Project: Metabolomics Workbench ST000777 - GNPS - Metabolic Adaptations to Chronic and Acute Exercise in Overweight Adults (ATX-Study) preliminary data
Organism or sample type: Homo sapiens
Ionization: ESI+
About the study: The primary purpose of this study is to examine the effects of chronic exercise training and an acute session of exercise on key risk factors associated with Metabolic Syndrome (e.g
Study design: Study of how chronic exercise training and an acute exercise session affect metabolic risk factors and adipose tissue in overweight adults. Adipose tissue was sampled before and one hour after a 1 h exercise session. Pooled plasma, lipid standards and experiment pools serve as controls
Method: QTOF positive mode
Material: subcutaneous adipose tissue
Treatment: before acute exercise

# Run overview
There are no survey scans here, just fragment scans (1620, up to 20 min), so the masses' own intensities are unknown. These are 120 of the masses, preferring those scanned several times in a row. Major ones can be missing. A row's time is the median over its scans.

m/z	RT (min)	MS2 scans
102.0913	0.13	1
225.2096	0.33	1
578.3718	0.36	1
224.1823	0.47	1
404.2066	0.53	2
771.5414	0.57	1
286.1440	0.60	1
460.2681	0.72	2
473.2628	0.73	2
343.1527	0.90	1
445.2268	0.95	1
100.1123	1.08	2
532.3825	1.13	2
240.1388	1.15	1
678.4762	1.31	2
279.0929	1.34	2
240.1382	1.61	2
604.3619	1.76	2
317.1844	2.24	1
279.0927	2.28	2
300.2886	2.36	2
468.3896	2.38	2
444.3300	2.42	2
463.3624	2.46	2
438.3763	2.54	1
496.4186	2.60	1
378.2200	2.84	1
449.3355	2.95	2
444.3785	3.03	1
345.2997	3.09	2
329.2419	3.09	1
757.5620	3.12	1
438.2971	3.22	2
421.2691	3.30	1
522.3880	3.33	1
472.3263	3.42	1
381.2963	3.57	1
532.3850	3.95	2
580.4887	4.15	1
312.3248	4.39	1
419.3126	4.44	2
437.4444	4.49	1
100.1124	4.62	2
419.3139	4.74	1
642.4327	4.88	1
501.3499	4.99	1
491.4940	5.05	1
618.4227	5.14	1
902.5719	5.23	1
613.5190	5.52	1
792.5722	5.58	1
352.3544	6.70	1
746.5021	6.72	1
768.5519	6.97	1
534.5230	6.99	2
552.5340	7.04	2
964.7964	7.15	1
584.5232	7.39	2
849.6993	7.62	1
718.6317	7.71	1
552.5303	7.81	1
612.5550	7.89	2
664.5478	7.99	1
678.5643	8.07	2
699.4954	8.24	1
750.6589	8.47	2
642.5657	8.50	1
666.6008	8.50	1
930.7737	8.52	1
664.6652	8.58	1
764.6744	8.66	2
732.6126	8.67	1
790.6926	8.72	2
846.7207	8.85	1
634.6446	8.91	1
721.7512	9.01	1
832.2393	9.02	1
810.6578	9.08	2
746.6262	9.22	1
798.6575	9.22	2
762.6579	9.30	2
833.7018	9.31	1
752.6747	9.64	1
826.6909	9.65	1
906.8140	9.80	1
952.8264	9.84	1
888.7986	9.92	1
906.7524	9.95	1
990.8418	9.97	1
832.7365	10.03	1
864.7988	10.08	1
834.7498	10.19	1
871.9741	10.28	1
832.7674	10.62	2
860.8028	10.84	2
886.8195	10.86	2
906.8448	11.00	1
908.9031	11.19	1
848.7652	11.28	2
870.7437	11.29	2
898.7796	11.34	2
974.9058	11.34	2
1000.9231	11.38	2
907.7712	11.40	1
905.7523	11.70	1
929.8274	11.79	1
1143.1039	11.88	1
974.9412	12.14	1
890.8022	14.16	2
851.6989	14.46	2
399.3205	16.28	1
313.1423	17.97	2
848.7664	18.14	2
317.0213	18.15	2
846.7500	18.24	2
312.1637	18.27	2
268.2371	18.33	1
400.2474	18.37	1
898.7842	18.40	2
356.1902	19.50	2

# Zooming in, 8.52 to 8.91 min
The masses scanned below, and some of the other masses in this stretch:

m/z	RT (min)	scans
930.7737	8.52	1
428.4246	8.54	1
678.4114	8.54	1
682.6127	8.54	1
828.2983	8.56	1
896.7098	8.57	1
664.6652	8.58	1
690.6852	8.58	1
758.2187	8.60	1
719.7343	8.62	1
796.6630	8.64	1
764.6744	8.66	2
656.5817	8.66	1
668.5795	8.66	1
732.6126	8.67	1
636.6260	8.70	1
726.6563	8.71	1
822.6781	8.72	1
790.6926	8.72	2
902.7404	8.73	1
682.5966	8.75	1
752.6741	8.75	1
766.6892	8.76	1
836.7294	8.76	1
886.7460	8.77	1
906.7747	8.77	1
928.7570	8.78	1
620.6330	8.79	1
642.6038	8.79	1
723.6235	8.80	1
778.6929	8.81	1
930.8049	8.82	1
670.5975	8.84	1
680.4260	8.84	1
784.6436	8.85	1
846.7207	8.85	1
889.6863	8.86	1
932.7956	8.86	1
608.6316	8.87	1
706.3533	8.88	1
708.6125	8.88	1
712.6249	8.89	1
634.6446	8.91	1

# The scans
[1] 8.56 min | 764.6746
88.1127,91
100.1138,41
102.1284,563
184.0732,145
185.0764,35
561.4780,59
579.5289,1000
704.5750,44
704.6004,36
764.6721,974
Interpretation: Fragments with one fitting formula: 102.1284 C6H16N+, 88.1127 C5H14N+.

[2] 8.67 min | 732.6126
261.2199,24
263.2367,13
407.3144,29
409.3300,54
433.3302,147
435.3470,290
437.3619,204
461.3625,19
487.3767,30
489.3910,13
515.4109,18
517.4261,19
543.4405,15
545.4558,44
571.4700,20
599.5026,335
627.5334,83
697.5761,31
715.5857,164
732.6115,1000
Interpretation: Level 3: TG 42:4 | C45H78O6 | [M+NH4]+. Sum composition; the individual chains are not resolved.
Peaks: 261.2199 = C18H29O+; 407.3144 = C25H43O4+; 409.3300 = C25H45O4+; 433.3302 = C27H45O4+; 435.3470 = C27H47O4+; 437.3619 = C27H49O4+; 461.3625 = C29H49O4+; 487.3767 = C31H51O4+; 515.4109 = C33H55O4+; 517.4261 = C33H57O4+; 543.4405 = C35H59O4+ (loss of C10H23NO2); 545.4558 = C35H61O4+ (loss of C10H21NO2); 571.4700 = C37H63O4+ (loss of C8H19NO2); 599.5026 = C39H67O4+ (loss of C6H15NO2); 627.5334 = C41H71O4+ (loss of C4H11NO2); 697.5761 = C45H77O5+ (loss of H2O + NH3); 715.5857 = C45H79O6+ (loss of NH3); 732.6115 = precursor

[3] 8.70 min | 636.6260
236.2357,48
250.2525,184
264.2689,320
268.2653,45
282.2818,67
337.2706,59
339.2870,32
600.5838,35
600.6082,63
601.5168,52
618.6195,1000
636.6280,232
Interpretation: Fragments are those of a ceramide. Mass fits Cer 41:1;O2, C41H81NO3, as [M+H]+. Sum composition; the individual chains are not resolved.
Peaks: 250.2525 = C17H32N+; 264.2689 = C18H34N+; 268.2653 = C17H34NO+; 600.6082 = C41H78NO+ (loss of 2 H2O); 618.6195 = C41H80NO2+ (loss of H2O); 636.6280 = precursor

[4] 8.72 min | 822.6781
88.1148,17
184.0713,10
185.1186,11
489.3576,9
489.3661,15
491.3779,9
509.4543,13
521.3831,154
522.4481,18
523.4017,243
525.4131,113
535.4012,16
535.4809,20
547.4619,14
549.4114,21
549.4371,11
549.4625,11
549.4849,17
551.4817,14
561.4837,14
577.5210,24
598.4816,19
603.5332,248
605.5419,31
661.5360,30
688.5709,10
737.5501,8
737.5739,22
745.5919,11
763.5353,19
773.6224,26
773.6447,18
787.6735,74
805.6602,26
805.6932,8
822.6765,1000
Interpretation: Composition C49H92NO8+; not identified further. Class: Glycerolipids.
Peaks: 509.4543 = C32H61O4+; 521.3831 = C31H53O6+; 523.4017 = C31H55O6+; 525.4131 = C31H57O6+; 535.4012 = C32H55O6+; 549.4114 = C33H57O6+; 549.4371 = C30H61O8+; 549.4849 = C35H65O4+; 577.5210 = C37H69O4+; 603.5332 = C39H71O4+; 605.5419 = C38H71NO4+•; 661.5360 = C41H73O6+ (loss of C8H19NO2); 688.5709 = C39H78NO8+ (loss of C10H14); 787.6735 = C49H89NO6+•; 805.6602 = C49H89O8+ (loss of NH3); 822.6765 = precursor

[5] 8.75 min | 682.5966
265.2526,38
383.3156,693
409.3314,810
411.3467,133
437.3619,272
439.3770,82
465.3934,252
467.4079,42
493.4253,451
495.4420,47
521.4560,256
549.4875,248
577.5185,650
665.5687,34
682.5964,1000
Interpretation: [M+NH4]+ of TG 38:1, C41H76O6 (rule-based lipid annotation). Sum composition; the individual chains are not resolved.
Peaks: 265.2526 = C18H33O+; 383.3156 = C23H43O4+; 409.3314 = C25H45O4+; 411.3467 = C25H47O4+; 437.3619 = C27H49O4+; 439.3770 = C27H51O4+; 465.3934 = C29H53O4+; 467.4079 = C29H55O4+; 493.4253 = C31H57O4+ (loss of C10H23NO2); 495.4420 = C31H59O4+ (loss of C10H21NO2); 521.4560 = C33H61O4+ (loss of C8H19NO2); 549.4875 = C35H65O4+ (loss of C6H15NO2); 577.5185 = C37H69O4+ (loss of C4H11NO2); 665.5687 = C41H77O6+ (loss of NH3); 682.5964 = precursor

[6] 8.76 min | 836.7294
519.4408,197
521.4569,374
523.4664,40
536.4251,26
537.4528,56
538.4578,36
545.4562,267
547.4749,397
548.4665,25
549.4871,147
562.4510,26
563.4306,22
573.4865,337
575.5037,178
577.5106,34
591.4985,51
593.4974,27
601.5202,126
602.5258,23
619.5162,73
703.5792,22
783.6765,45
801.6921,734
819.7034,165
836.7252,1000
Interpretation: Precursor loses NH3 to 819.7034, H2O + NH3 to 801.6921.

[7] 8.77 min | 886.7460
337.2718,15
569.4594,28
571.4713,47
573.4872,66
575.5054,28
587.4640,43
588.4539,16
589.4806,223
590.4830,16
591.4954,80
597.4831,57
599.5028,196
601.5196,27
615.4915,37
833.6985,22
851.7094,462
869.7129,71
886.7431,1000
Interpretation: Best ion formula, uncertain: C55H100NO7+.
Peaks: 569.4594 = C37H61O4+; 571.4713 = C37H63O4+; 573.4872 = C37H65O4+; 575.5054 = C37H67O4+; 587.4640 = C37H63O5+; 589.4806 = C37H65O5+; 591.4954 = C37H67O5+; 599.5028 = C39H67O4+; 601.5196 = C39H69O4+; 833.6985 = C55H93O5+ (loss of 2 H2O + NH3); 851.7094 = C55H95O6+ (loss of H2O + NH3); 886.7431 = precursor

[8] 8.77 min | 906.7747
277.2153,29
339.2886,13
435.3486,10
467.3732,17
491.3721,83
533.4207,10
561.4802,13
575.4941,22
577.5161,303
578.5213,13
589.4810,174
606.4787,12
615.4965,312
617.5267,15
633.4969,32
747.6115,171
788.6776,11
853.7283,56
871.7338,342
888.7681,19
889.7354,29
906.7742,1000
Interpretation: Best ion formula, uncertain: C55H104NO8+.
Peaks: 277.2153 = C18H29O2+; 467.3732 = C28H51O5+; 491.3721 = C30H51O5+; 577.5161 = C37H69O4+; 589.4810 = C37H65O5+; 747.6115 = C46H83O7+ (loss of C9H21NO); 853.7283 = C55H97O6+ (loss of 2 H2O + NH3); 871.7338 = C55H99O7+ (loss of H2O + NH3); 888.7681 = C55H102NO7+ (loss of H2O); 906.7742 = precursor

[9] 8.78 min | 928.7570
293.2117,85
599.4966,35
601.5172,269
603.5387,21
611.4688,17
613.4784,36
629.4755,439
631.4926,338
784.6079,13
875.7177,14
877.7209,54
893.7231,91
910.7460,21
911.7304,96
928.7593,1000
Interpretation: Composition C55H103NNaO8+; not identified further. This ion alone may not settle the call.
Peaks: 293.2117 = C18H29O3+; 603.5387 = C39H71O4+; 613.4784 = C37H66NaO5+; 629.4755 = C37H66NaO6+; 910.7460 = C55H101NNaO7+ (loss of H2O); 911.7304 = C55H100NaO8+ (loss of NH3); 928.7593 = precursor

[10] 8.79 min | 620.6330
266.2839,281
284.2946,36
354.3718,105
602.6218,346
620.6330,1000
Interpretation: Composition C41H82NO2+; not identified further. Class: Sphingolipids.
Peaks: 266.2839 = C18H36N+; 284.2946 = C18H38NO+; 354.3718 = C23H48NO+; 602.6218 = C41H80NO+ (loss of H2O); 620.6330 = precursor
Possible structures for C41H81NO2 [M+H]+ (probability): CCCCCCCCCCCCCC=CC(O)C(C)NC(=O)CCCCCCCCCCCCCCCCCCCCCC (in silico), p=21%; other, p=79%

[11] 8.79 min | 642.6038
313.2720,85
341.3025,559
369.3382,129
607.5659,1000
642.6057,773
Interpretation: Fragments are those of a diacylglycerol. Mass fits DG 18:0_18:0, C39H76O5, as [M+NH4]+. Branching and the place of the chain on the backbone are not determined.
Peaks: 313.2720 = C19H37O3+; 369.3382 = C23H45O3+; 607.5659 = C39H75O4+ (loss of H2O + NH3); 642.6057 = precursor

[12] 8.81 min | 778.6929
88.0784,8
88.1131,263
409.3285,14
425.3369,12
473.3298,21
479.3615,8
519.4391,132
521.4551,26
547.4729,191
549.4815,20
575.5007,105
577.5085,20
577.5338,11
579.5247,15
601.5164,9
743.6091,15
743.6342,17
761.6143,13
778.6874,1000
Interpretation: Composition C48H92NO6+; not identified further. Class: Glycerolipids.
Peaks: 519.4391 = C33H59O4+; 521.4551 = C33H61O4+; 547.4729 = C35H63O4+; 575.5007 = C37H67O4+; 778.6874 = precursor

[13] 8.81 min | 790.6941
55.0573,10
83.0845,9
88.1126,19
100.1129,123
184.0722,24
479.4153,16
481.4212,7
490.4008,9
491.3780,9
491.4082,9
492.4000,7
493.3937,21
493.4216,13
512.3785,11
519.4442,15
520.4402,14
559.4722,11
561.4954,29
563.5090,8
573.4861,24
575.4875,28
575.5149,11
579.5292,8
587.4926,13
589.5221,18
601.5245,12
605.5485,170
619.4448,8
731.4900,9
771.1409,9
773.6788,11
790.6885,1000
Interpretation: Fragments with one fitting formula: 100.1129 C6H14N+, 88.1126 C5H14N+, 83.0845 C6H11+.

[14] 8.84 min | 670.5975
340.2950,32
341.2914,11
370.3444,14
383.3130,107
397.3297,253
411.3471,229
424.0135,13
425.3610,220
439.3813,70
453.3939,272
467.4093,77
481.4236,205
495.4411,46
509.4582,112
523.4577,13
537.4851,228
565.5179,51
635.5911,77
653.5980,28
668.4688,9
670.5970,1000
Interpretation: Level 3: TG 37:0 | C40H76O6 | [M+NH4]+.
Peaks: 397.3297 = C24H45O4+; 411.3471 = C25H47O4+; 425.3610 = C26H49O4+; 453.3939 = C28H53O4+; 467.4093 = C29H55O4+; 481.4236 = C30H57O4+ (loss of C10H23NO2); 495.4411 = C31H59O4+ (loss of C9H21NO2); 509.4582 = C32H61O4+ (loss of C8H19NO2); 537.4851 = C34H65O4+ (loss of C6H15NO2); 565.5179 = C36H69O4+ (loss of C4H11NO2); 670.5970 = precursor

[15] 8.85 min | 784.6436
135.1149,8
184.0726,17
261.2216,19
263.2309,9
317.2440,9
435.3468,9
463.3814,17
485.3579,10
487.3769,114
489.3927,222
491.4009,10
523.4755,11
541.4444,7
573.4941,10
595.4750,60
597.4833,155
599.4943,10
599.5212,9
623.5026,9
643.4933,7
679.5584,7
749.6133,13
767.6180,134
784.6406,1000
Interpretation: triacylglycerol; TG 46:6; C49H82O6; [M+NH4]+. Sum composition; the individual chains are not resolved.
Peaks: 261.2216 = C18H29O+; 435.3468 = C27H47O4+; 487.3769 = C31H51O4+; 489.3927 = C31H53O4+; 595.4750 = C39H63O4+ (loss of C10H23NO2); 599.5212 = C36H71O6+ (loss of C13H15N); 623.5026 = C41H67O4+ (loss of C8H19NO2); 767.6180 = C49H83O6+ (loss of NH3); 784.6406 = precursor

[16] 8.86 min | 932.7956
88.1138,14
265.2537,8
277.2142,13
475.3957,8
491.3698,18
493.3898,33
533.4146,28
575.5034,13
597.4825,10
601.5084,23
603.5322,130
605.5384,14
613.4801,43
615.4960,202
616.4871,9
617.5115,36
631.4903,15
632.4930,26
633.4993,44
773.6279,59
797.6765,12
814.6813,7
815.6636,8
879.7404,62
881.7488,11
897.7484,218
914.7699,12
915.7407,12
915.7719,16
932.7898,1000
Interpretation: Composition C57H106NO8+; not identified further. Class: Glycerolipids.
Peaks: 491.3698 = C37H47+; 493.3898 = C30H53O5+; 575.5034 = C37H67O4+; 601.5084 = C38H67NO4+•; 603.5322 = C39H71O4+; 615.4960 = C39H67O5+; 617.5115 = C39H69O5+; 631.4903 = C39H67O6+; 633.4993 = C38H67NO6+•; 773.6279 = C48H85O7+ (loss of C9H21NO); 879.7404 = C57H99O6+ (loss of 2 H2O + NH3); 897.7484 = C57H101O7+ (loss of H2O + NH3); 932.7898 = precursor

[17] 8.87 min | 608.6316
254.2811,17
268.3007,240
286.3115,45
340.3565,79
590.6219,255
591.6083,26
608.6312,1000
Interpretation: Ion C40H82NO2+, likely [M+H]+ of C40H81NO2; structure open. Class: Fatty Acyls.
Peaks: 268.3007 = C18H38N+; 286.3115 = C18H40NO+; 340.3565 = C22H46NO+; 590.6219 = C40H80NO+ (loss of H2O); 591.6083 = C40H79O2+ (loss of NH3); 608.6312 = precursor

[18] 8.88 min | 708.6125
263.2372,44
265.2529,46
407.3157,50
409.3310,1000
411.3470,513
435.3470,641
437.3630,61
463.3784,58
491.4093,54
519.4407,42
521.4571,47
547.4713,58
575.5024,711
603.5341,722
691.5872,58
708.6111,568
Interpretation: [M+NH4]+ of TG 40:2, C43H78O6 (rule-based lipid annotation).
Peaks: 263.2372 = C18H31O+; 265.2529 = C18H33O+; 407.3157 = C25H43O4+; 409.3310 = C25H45O4+; 411.3470 = C25H47O4+; 435.3470 = C27H47O4+; 437.3630 = C27H49O4+; 463.3784 = C29H51O4+; 491.4093 = C31H55O4+; 519.4407 = C33H59O4+ (loss of C10H23NO2); 521.4571 = C33H61O4+ (loss of C10H21NO2); 547.4713 = C35H63O4+ (loss of C8H19NO2); 575.5024 = C37H67O4+ (loss of C6H15NO2); 603.5341 = C39H71O4+ (loss of C4H11NO2); 691.5872 = C43H79O6+ (loss of NH3); 708.6111 = precursor

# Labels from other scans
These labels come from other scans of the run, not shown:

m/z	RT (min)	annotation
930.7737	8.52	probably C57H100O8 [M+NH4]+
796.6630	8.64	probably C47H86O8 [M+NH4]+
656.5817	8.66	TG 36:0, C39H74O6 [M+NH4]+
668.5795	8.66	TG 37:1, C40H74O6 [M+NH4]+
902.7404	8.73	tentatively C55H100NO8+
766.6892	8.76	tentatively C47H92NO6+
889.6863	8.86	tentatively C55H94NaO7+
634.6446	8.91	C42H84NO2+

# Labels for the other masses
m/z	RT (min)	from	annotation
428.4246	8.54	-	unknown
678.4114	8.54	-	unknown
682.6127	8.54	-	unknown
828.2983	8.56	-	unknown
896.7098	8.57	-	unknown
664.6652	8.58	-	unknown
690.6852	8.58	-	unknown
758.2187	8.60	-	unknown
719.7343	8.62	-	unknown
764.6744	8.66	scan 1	unknown
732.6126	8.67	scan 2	TG 42:4, C45H78O6 [M+NH4]+
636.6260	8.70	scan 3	Cer 41:1;O2, C41H81NO3 [M+H]+
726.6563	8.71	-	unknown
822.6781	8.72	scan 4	C49H92NO8+
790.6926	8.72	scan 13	unknown
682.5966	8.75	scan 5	TG 38:1, C41H76O6 [M+NH4]+
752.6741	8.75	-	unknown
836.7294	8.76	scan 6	unknown
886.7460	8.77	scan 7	tentatively C55H100NO7+
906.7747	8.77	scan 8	tentatively C55H104NO8+
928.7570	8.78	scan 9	probably C55H103NNaO8+
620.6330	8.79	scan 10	C41H82NO2+
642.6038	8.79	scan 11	DG 18:0_18:0, C39H76O5 [M+NH4]+
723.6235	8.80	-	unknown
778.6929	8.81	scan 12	C48H92NO6+
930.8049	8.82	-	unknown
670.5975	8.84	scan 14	TG 37:0, C40H76O6 [M+NH4]+
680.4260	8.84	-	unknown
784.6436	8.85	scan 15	TG 46:6, C49H82O6 [M+NH4]+
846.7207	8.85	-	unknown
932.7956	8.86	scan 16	C57H106NO8+
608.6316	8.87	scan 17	probably C40H81NO2 [M+H]+
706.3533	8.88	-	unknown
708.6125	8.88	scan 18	TG 40:2, C43H78O6 [M+NH4]+
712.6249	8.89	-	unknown